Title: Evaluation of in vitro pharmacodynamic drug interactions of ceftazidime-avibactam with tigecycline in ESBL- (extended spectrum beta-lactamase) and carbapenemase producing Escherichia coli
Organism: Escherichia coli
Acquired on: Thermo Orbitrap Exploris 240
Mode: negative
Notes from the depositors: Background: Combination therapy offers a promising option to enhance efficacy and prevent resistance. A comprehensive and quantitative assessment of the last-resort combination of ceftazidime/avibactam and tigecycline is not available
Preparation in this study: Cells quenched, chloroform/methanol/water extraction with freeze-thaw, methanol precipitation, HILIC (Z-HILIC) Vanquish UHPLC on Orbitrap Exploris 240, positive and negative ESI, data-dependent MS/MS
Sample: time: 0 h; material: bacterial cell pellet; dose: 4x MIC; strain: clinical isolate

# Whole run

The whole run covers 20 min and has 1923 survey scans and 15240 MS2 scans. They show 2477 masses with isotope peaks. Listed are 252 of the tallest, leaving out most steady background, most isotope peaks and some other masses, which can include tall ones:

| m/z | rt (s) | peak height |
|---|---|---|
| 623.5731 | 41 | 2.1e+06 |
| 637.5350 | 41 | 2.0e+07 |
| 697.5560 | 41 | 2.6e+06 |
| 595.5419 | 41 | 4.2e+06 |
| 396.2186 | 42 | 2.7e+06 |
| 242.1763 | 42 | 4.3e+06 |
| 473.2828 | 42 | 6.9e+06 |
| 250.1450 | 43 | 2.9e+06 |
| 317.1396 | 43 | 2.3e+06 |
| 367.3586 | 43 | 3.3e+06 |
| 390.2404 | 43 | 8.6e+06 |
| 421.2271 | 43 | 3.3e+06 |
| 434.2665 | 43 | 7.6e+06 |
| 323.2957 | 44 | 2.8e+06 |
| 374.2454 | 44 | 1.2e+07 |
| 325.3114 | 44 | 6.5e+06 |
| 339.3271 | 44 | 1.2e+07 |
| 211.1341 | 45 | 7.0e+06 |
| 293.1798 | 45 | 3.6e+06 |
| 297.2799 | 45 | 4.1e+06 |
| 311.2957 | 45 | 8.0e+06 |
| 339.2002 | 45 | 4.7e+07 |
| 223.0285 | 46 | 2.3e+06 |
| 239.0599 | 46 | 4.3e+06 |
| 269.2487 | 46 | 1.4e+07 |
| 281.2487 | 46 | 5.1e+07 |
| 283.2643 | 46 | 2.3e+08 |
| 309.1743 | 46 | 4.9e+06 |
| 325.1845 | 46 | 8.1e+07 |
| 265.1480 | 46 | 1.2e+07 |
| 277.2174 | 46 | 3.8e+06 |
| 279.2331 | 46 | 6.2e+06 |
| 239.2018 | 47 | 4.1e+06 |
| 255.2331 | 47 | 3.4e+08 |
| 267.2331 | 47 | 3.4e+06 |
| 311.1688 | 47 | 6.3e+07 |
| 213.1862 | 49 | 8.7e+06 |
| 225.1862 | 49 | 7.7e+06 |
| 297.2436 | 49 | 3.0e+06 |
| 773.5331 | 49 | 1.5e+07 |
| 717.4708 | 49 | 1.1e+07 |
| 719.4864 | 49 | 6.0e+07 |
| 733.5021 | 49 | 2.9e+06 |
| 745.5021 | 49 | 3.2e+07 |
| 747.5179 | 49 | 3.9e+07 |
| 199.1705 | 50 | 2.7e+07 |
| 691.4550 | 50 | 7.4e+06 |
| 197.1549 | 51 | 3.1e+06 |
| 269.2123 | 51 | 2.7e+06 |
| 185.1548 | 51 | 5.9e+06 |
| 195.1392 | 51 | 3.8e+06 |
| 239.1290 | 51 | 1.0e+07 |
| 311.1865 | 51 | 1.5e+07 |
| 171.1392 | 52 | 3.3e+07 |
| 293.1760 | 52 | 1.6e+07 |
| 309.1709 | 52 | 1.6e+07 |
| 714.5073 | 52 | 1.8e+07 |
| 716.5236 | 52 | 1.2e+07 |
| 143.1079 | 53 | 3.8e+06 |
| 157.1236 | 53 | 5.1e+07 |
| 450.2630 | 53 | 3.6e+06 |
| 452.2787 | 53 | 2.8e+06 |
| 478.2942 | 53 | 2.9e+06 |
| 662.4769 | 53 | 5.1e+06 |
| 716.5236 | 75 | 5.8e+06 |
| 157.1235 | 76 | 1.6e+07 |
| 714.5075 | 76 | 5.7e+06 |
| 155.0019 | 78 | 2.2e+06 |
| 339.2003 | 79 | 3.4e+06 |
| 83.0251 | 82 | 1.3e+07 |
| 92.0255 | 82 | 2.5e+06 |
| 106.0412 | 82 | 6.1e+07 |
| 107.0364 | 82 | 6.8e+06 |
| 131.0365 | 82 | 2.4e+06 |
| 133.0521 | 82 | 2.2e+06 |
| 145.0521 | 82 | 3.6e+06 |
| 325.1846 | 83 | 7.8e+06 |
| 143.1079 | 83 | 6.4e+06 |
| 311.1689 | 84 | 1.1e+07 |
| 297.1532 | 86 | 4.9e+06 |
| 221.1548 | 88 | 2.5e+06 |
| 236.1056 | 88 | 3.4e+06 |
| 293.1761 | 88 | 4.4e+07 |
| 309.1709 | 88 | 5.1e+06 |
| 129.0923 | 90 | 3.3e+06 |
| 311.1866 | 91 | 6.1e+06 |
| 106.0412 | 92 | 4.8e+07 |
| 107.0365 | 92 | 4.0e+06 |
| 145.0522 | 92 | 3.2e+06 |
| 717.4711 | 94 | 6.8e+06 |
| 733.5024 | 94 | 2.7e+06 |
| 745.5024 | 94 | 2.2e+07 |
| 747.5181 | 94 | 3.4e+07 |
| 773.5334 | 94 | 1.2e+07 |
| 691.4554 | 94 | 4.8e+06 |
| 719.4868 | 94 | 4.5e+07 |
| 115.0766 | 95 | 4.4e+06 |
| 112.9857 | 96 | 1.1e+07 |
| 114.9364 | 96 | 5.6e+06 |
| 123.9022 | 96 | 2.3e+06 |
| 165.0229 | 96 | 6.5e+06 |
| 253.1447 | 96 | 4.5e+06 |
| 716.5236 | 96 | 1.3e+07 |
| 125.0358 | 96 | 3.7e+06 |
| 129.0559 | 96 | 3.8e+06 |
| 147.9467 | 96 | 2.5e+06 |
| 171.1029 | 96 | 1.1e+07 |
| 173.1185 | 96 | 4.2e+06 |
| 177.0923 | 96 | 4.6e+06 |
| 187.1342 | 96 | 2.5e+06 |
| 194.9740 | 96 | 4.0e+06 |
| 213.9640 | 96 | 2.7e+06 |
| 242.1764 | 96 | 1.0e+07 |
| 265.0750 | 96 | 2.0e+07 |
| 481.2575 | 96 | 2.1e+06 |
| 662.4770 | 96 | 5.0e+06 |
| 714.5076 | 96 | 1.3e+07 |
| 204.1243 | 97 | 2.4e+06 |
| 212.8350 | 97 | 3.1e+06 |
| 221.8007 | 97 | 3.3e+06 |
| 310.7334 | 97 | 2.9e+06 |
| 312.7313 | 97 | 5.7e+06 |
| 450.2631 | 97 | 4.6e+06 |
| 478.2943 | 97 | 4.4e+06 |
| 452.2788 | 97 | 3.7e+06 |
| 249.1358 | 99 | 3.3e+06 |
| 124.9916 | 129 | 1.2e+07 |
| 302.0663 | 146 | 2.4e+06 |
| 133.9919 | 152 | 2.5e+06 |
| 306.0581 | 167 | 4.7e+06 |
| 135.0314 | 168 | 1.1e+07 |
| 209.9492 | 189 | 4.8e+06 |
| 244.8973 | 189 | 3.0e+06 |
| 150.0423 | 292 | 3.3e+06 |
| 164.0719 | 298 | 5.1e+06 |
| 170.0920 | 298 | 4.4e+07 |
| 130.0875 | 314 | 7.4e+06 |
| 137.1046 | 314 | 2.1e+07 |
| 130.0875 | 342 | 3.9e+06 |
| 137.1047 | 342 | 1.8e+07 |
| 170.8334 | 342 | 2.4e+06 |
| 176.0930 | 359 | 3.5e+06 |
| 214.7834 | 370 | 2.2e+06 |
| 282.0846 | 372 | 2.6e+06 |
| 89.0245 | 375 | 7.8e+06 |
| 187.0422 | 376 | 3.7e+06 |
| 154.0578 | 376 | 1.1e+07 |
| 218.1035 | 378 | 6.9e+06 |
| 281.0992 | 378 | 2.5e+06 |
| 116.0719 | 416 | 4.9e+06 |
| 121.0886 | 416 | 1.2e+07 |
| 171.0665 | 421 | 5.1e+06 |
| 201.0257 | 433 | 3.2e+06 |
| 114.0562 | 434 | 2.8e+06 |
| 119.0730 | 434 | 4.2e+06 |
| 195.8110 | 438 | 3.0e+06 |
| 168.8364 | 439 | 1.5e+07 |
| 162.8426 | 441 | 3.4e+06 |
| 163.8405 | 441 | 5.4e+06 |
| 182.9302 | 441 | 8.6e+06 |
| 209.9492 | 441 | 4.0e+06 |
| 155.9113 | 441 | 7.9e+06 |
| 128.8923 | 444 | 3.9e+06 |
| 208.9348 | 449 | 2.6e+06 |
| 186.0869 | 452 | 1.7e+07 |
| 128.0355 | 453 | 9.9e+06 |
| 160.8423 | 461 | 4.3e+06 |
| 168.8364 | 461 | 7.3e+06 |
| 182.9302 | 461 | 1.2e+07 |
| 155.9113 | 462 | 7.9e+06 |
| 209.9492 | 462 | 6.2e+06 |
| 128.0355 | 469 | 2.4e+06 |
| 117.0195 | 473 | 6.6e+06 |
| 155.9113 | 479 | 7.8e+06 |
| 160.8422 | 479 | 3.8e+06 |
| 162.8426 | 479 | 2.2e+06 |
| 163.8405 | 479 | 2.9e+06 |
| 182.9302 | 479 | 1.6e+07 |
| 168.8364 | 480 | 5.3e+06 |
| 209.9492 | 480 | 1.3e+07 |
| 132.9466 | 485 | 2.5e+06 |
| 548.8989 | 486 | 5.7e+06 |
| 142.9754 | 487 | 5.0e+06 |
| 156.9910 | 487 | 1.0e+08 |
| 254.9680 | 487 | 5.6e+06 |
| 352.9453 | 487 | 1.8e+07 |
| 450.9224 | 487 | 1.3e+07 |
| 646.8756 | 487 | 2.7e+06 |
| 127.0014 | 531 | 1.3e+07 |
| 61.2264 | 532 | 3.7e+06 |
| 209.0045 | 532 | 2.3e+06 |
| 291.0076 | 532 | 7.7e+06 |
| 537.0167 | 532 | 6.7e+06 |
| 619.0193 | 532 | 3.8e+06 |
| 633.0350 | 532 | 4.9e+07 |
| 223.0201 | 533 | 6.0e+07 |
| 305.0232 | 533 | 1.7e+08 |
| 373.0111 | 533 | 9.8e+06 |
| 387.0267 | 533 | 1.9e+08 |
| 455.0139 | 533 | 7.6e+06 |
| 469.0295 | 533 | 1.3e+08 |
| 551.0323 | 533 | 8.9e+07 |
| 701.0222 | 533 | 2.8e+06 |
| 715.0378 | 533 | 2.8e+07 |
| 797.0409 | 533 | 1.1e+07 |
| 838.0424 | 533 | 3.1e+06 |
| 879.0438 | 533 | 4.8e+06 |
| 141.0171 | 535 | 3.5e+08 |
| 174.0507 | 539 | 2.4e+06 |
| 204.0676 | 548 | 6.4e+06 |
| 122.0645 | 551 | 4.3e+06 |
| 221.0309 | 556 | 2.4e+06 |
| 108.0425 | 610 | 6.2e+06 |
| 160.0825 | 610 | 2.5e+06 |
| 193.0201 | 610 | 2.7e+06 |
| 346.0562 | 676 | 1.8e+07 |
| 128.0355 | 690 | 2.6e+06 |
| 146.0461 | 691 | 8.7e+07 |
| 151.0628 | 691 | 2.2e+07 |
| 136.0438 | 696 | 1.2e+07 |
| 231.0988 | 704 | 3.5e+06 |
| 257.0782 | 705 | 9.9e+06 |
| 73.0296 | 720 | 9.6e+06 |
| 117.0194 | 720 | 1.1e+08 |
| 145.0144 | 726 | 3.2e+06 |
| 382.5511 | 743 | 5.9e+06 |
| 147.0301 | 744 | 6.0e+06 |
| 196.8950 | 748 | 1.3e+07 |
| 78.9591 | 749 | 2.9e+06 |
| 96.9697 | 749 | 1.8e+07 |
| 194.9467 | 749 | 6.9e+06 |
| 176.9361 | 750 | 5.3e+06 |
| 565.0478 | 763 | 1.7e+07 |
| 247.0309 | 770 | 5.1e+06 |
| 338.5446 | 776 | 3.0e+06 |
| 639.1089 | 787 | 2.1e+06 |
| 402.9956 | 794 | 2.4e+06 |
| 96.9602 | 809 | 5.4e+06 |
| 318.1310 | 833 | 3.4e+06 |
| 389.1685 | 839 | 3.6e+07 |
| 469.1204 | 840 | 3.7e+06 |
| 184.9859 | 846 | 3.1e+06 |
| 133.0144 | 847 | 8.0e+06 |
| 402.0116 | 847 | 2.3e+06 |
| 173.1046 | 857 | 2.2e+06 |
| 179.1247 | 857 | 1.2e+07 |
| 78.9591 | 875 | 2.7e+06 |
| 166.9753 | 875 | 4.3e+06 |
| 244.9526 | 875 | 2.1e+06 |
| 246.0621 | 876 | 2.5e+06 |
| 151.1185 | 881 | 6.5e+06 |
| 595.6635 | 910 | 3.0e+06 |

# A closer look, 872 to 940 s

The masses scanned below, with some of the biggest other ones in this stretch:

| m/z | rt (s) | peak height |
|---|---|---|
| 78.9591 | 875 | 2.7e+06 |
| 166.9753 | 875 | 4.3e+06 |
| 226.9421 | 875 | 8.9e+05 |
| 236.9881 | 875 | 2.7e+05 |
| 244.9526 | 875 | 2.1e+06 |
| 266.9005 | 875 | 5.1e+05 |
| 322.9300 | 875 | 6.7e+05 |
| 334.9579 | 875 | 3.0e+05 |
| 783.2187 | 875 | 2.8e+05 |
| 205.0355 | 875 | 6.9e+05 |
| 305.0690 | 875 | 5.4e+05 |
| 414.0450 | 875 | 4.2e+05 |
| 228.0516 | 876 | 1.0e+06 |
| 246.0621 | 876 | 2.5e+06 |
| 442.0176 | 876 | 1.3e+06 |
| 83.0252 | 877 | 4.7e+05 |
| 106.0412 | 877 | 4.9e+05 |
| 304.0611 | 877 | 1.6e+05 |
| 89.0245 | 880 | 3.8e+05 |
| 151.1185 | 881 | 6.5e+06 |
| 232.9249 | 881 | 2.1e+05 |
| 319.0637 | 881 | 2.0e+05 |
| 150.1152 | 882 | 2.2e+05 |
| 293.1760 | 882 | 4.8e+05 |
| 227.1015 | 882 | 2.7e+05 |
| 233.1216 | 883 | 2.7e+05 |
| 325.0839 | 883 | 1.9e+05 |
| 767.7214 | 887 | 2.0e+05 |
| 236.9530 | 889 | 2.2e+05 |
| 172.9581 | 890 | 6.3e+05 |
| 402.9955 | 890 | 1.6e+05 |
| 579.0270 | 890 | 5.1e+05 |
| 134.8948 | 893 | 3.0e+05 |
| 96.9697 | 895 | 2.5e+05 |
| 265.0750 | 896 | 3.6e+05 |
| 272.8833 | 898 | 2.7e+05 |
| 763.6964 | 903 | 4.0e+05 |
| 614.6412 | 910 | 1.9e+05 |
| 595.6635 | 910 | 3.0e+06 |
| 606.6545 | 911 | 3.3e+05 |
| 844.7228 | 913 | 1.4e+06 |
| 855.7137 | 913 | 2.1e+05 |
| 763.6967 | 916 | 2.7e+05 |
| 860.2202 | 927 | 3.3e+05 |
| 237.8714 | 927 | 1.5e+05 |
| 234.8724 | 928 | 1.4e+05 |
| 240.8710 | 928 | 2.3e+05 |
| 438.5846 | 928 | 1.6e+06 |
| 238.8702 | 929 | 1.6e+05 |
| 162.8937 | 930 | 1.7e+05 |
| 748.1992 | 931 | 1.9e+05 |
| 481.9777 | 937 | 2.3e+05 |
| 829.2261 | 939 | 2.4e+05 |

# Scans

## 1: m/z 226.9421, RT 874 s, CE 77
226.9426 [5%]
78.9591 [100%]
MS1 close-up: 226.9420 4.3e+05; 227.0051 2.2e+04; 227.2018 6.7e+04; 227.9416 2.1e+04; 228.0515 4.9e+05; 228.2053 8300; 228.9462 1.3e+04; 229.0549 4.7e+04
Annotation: Reads as inorganic or metal-containing ion.

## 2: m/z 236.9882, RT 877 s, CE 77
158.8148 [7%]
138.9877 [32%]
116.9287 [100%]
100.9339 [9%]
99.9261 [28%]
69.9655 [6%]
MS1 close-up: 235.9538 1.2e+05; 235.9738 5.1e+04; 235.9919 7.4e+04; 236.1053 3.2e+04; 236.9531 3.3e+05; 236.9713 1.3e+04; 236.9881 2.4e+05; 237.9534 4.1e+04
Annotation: Reads as inorganic or metal-containing ion. The spectrum may be mixed.

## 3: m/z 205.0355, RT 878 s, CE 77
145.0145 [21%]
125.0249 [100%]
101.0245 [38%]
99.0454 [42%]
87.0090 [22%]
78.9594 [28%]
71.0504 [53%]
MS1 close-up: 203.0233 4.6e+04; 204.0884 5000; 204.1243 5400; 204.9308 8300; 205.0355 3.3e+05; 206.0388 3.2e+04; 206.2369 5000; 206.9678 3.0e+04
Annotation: The ion is C7H9O7-. Likely class: Carboxylic acids and derivatives.
Fragment ions:
145.0145 C5H5O5-
125.0249 C6H5O3-
101.0245 C4H5O3-
99.0454 C5H7O2-
87.0090 C3H3O3-
71.0504 C4H7O-

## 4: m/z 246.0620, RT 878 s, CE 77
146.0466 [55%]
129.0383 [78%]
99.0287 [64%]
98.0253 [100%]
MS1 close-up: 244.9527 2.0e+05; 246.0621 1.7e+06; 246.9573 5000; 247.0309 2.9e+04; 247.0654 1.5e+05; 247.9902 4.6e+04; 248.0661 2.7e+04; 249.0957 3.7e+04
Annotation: The ion is C9H12NO7-. Likely class: Carboxylic acids and derivatives.
Possible structures for C9H13NO7 [M-H]- (probability):
N(2)-Succinylglutamate, O=C(O)CCC(=O)NC(CCC(=O)O)C(=O)O (28%)
2-[(4-methoxy-4-oxobutanoyl)amino]butanedioic acid, COC(=O)CCC(=O)NC(CC(=O)O)C(=O)O (4%)
other (68%)
Fragment ions:
146.0466 C5H8NO4-
98.0253 C4H4NO2-

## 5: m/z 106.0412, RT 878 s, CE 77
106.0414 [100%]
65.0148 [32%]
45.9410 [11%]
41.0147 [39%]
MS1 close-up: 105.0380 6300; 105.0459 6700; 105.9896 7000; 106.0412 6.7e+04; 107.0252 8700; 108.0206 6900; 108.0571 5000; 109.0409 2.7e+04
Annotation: C5H4N3-; most likely C5H5N3 as [M-H]-. No structure assigned.
Fragment ions:
106.0414 C5H4N3- precursor
65.0148 C3HN2-

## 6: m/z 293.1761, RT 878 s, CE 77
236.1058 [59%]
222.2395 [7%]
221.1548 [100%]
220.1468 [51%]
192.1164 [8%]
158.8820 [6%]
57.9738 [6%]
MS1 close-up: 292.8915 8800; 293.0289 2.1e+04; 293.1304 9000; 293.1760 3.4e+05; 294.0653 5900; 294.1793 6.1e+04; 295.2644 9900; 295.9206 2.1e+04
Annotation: The ion is best explained as C17H25O4-.
Fragment ions:
236.1058 C13H16O4-•
221.1548 C14H21O2-
220.1468 C14H20O2-•

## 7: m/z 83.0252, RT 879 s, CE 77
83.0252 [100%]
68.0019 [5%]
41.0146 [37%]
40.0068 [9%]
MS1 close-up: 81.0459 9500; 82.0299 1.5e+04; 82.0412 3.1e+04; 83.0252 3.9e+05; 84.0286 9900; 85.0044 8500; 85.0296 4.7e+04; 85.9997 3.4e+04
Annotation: C3H3N2O-; most likely C3H4N2O as [M-H]-. No structure assigned.
Possible structures for C3H4N2O [M-H]- (probability):
N-cyanoacetamide, CC(=O)NC#N (43%)
other (57%)
Fragment ions:
83.0252 C3H3N2O- precursor
68.0019 C2N2O-•

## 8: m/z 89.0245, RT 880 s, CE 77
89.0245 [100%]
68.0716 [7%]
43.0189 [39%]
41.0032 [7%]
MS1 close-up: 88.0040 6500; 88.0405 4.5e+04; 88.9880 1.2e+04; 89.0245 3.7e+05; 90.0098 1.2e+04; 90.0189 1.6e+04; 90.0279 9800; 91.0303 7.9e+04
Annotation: The ion is C3H5O3-.
Fragment ions:
89.0245 C3H5O3- precursor
43.0189 C2H3O-
41.0032 C2HO-

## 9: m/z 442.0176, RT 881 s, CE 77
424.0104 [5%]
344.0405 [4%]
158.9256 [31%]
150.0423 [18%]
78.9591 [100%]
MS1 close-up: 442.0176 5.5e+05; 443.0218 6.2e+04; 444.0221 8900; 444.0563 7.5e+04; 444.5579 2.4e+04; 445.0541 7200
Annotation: Guanosine diphosphate, C10H15N5O11P2, [M-H]-, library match (level 2). SMILES Nc1nc(=O)c2ncn(C3OC(COP(=O)(O)OP(=O)(O)O)C(O)C3O)c2[nH]1. Compound class: Purine nucleotides.
Fragment ions:
344.0405 C10H11N5O7P- (*P(=O)(O)OCC1OC(n2cnc3c(=O)nc(N)[nH]c32)C(O)C1O)
150.0423 C5H4N5O- (*n1cnc2c(=O)nc(N)[nH]c21)
78.9591 O3P- metaphosphate

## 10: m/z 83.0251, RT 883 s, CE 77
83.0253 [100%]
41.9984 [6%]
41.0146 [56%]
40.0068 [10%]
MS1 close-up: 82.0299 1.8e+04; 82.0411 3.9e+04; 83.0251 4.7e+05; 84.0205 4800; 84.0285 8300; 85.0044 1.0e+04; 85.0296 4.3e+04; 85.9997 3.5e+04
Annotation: C3H3N2O-; most likely C3H4N2O as [M-H]-. No structure assigned.
Possible structures for C3H4N2O [M-H]- (probability):
N-cyanoacetamide, CC(=O)NC#N (32%)
other (68%)
Fragment ions:
83.0253 C3H3N2O- precursor
41.9984 CNO-

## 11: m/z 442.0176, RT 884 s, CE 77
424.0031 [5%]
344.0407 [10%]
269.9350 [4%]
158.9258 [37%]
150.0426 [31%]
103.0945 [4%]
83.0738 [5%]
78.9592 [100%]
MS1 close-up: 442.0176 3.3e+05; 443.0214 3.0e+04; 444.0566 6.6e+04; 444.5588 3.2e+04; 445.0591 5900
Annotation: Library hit: Guanosine diphosphate; C10H15N5O11P2; [M-H]-; Nc1nc(=O)c2ncn(C3OC(COP(=O)(O)OP(=O)(O)O)C(O)C3O)c2[nH]1. Compound class: Purine nucleotides.
Fragment ions:
344.0407 C10H11N5O7P- (*P(=O)(O)OCC1OC(n2cnc3c(=O)nc(N)[nH]c32)C(O)C1O)
150.0426 C5H4N5O- (*n1cnc2c(=O)nc(N)[nH]c21)
78.9592 O3P- metaphosphate

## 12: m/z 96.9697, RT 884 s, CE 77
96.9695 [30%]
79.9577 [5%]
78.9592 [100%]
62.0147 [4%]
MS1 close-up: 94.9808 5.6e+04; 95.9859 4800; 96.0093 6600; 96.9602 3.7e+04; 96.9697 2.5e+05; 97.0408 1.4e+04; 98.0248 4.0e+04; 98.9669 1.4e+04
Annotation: The ion is H2O4P-. May be an in-source fragment.
Fragment ions:
96.9695 H2O4P- precursor
78.9592 O3P-

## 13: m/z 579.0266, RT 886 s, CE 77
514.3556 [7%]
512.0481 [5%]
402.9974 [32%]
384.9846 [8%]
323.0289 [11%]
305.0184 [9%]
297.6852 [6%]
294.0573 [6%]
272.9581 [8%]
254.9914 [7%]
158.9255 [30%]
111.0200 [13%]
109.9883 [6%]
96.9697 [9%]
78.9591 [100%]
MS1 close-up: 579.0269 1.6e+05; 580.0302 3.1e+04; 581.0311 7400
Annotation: [M-H]-, C15H22N2O18P2, O=C(O)C1OC(OP(=O)(O)OP(=O)(O)OCC2OC(n3ccc(O)nc3=O)C(O)C2O)C(O)C(O)C1O, Uridine 5'-diphosphoglucuronic acid [level 2] No standard was run, so an isomer is possible. Compound class: Nucleosides, nucleotides, and analogues > Pyrimidine nucleotides.
Fragment ions:
384.9846 C9H11N2O11P2-
323.0289 C9H12N2O9P-
305.0184 C9H10N2O8P-
254.9914 C6H8O9P-
111.0200 C4H3N2O2-
96.9697 H2O4P-
78.9591 O3P-

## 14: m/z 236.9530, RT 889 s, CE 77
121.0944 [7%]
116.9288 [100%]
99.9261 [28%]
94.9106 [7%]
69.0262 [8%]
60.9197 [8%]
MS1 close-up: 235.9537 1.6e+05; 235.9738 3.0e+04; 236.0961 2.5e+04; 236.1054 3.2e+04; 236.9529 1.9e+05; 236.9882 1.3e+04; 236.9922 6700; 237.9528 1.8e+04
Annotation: Reads as inorganic or metal-containing ion. A better scan would help confirm this.

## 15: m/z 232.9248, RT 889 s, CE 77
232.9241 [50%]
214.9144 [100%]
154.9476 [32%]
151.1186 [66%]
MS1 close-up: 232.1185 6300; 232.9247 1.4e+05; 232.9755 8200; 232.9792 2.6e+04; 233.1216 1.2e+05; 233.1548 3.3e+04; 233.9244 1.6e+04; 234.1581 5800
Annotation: Reads as inorganic or metal-containing ion. The spectrum may be mixed.

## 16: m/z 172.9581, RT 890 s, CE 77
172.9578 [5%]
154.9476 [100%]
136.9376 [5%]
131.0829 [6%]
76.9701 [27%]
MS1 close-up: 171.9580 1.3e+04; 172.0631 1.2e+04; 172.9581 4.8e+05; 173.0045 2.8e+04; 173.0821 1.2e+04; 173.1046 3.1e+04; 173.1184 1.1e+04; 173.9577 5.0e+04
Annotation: Tentative composition C2H5O5S2-. A better scan would help confirm this.
Fragment ions:
172.9578 C2H5O5S2- precursor
154.9476 C2H3O4S2-
136.9376 C2HO3S2-
76.9701 CHO2S-

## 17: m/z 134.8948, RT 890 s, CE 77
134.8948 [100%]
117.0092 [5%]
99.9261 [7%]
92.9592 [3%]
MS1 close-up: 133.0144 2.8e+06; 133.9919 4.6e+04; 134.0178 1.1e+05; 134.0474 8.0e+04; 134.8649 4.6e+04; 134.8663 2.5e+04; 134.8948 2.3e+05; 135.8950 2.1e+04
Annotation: Reads as inorganic or metal-containing ion. A better scan would help confirm this.

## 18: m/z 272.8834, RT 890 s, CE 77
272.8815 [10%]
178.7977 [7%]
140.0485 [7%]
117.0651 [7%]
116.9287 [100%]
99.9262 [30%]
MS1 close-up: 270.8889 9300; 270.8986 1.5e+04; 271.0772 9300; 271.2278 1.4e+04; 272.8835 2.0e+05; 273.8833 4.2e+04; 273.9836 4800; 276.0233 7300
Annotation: Reads as inorganic or metal-containing ion.

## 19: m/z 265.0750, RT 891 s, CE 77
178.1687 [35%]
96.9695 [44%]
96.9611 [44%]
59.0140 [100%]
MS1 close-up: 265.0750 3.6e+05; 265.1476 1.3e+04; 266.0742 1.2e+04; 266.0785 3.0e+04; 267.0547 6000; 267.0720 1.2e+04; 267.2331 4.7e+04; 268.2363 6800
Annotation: C10H17O6S-; most likely C10H18O6S as [M-H]-. No structure assigned. A better scan would help confirm this.
Fragment ions:
96.9611 HO4S-
59.0140 C2H3O2-

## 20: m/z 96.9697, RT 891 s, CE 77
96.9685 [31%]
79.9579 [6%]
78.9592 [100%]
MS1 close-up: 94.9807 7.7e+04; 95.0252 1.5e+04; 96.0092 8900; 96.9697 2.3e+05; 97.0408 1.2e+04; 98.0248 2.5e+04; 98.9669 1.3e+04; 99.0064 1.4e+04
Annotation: Tentative composition CH2ClO3-. A better scan would help confirm this.
Possible structures for CH3ClO3 [M-H]- (probability):
chloromethanetriol, OC(O)(O)Cl (21%)
other (79%)
Fragment ions:
78.9592 CClO2-

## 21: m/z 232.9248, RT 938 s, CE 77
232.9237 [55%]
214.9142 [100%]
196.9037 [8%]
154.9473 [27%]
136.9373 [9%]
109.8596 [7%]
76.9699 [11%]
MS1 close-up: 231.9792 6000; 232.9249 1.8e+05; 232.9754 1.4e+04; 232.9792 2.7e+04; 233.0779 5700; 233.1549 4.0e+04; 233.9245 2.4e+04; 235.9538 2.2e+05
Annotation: Reads as inorganic or metal-containing ion.

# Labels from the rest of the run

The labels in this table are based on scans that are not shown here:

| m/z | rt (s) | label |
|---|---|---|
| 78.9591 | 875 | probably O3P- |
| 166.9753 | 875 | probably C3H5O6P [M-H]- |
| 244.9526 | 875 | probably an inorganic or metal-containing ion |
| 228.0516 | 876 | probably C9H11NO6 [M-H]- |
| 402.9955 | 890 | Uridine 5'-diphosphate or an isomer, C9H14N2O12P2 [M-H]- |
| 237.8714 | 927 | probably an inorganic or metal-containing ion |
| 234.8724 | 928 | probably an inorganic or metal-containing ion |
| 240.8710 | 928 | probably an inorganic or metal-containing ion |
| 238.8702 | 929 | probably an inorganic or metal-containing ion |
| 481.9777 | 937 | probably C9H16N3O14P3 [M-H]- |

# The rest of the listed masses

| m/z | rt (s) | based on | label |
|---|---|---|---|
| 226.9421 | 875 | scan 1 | probably an inorganic or metal-containing ion |
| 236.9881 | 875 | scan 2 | probably an inorganic or metal-containing ion |
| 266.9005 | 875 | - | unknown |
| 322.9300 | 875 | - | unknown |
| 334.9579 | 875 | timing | probably [2M-H]- of the molecule that gives 166.9753 (C3H5O6P) |
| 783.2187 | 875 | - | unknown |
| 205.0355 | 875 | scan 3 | C7H9O7- |
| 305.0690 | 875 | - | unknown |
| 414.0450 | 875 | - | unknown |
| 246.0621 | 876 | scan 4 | C9H12NO7- |
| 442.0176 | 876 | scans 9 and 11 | putatively Guanosine diphosphate, C10H15N5O11P2 [M-H]- |
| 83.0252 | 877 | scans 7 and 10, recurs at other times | probably C3H4N2O [M-H]- (perhaps background, or a peak's tail) |
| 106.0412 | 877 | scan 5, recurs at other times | probably C5H5N3 [M-H]- (perhaps background, or a peak's tail) |
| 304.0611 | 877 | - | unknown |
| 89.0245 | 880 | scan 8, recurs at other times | C3H5O3- (perhaps background, or a peak's tail) |
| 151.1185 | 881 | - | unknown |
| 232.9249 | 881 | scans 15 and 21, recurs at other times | probably an inorganic or metal-containing ion (perhaps background, or a peak's tail) |
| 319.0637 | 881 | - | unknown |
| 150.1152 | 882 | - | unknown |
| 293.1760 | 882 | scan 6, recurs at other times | C17H25O4- (perhaps background, or a peak's tail) |
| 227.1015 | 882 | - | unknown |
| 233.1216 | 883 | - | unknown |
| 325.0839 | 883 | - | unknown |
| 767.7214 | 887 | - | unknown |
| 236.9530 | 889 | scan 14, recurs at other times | probably an inorganic or metal-containing ion (perhaps background, or a peak's tail) |
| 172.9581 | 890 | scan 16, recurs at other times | tentatively C2H5O5S2- (perhaps background, or a peak's tail) |
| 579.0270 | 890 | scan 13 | putatively Uridine 5'-diphosphoglucuronic acid or an isomer, C15H22N2O18P2 [M-H]- |
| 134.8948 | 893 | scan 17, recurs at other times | probably an inorganic or metal-containing ion (perhaps background, or a peak's tail) |
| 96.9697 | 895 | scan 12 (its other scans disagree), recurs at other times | probably H2O4P- (perhaps background, or a peak's tail) |
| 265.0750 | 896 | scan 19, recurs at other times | probably C10H18O6S [M-H]- (perhaps background, or a peak's tail) |
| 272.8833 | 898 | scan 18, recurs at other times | probably an inorganic or metal-containing ion (perhaps background, or a peak's tail) |
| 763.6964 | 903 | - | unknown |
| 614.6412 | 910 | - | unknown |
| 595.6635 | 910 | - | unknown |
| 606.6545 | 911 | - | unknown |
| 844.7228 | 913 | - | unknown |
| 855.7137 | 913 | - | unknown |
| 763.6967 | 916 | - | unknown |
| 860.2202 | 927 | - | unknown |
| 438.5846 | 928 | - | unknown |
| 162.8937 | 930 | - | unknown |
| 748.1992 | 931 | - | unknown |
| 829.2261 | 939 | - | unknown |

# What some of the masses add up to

- At 875 s, 2 masses probably come from one molecule, C3H5O6P: 166.9753 [M-H]- and 334.9579 [2M-H]-.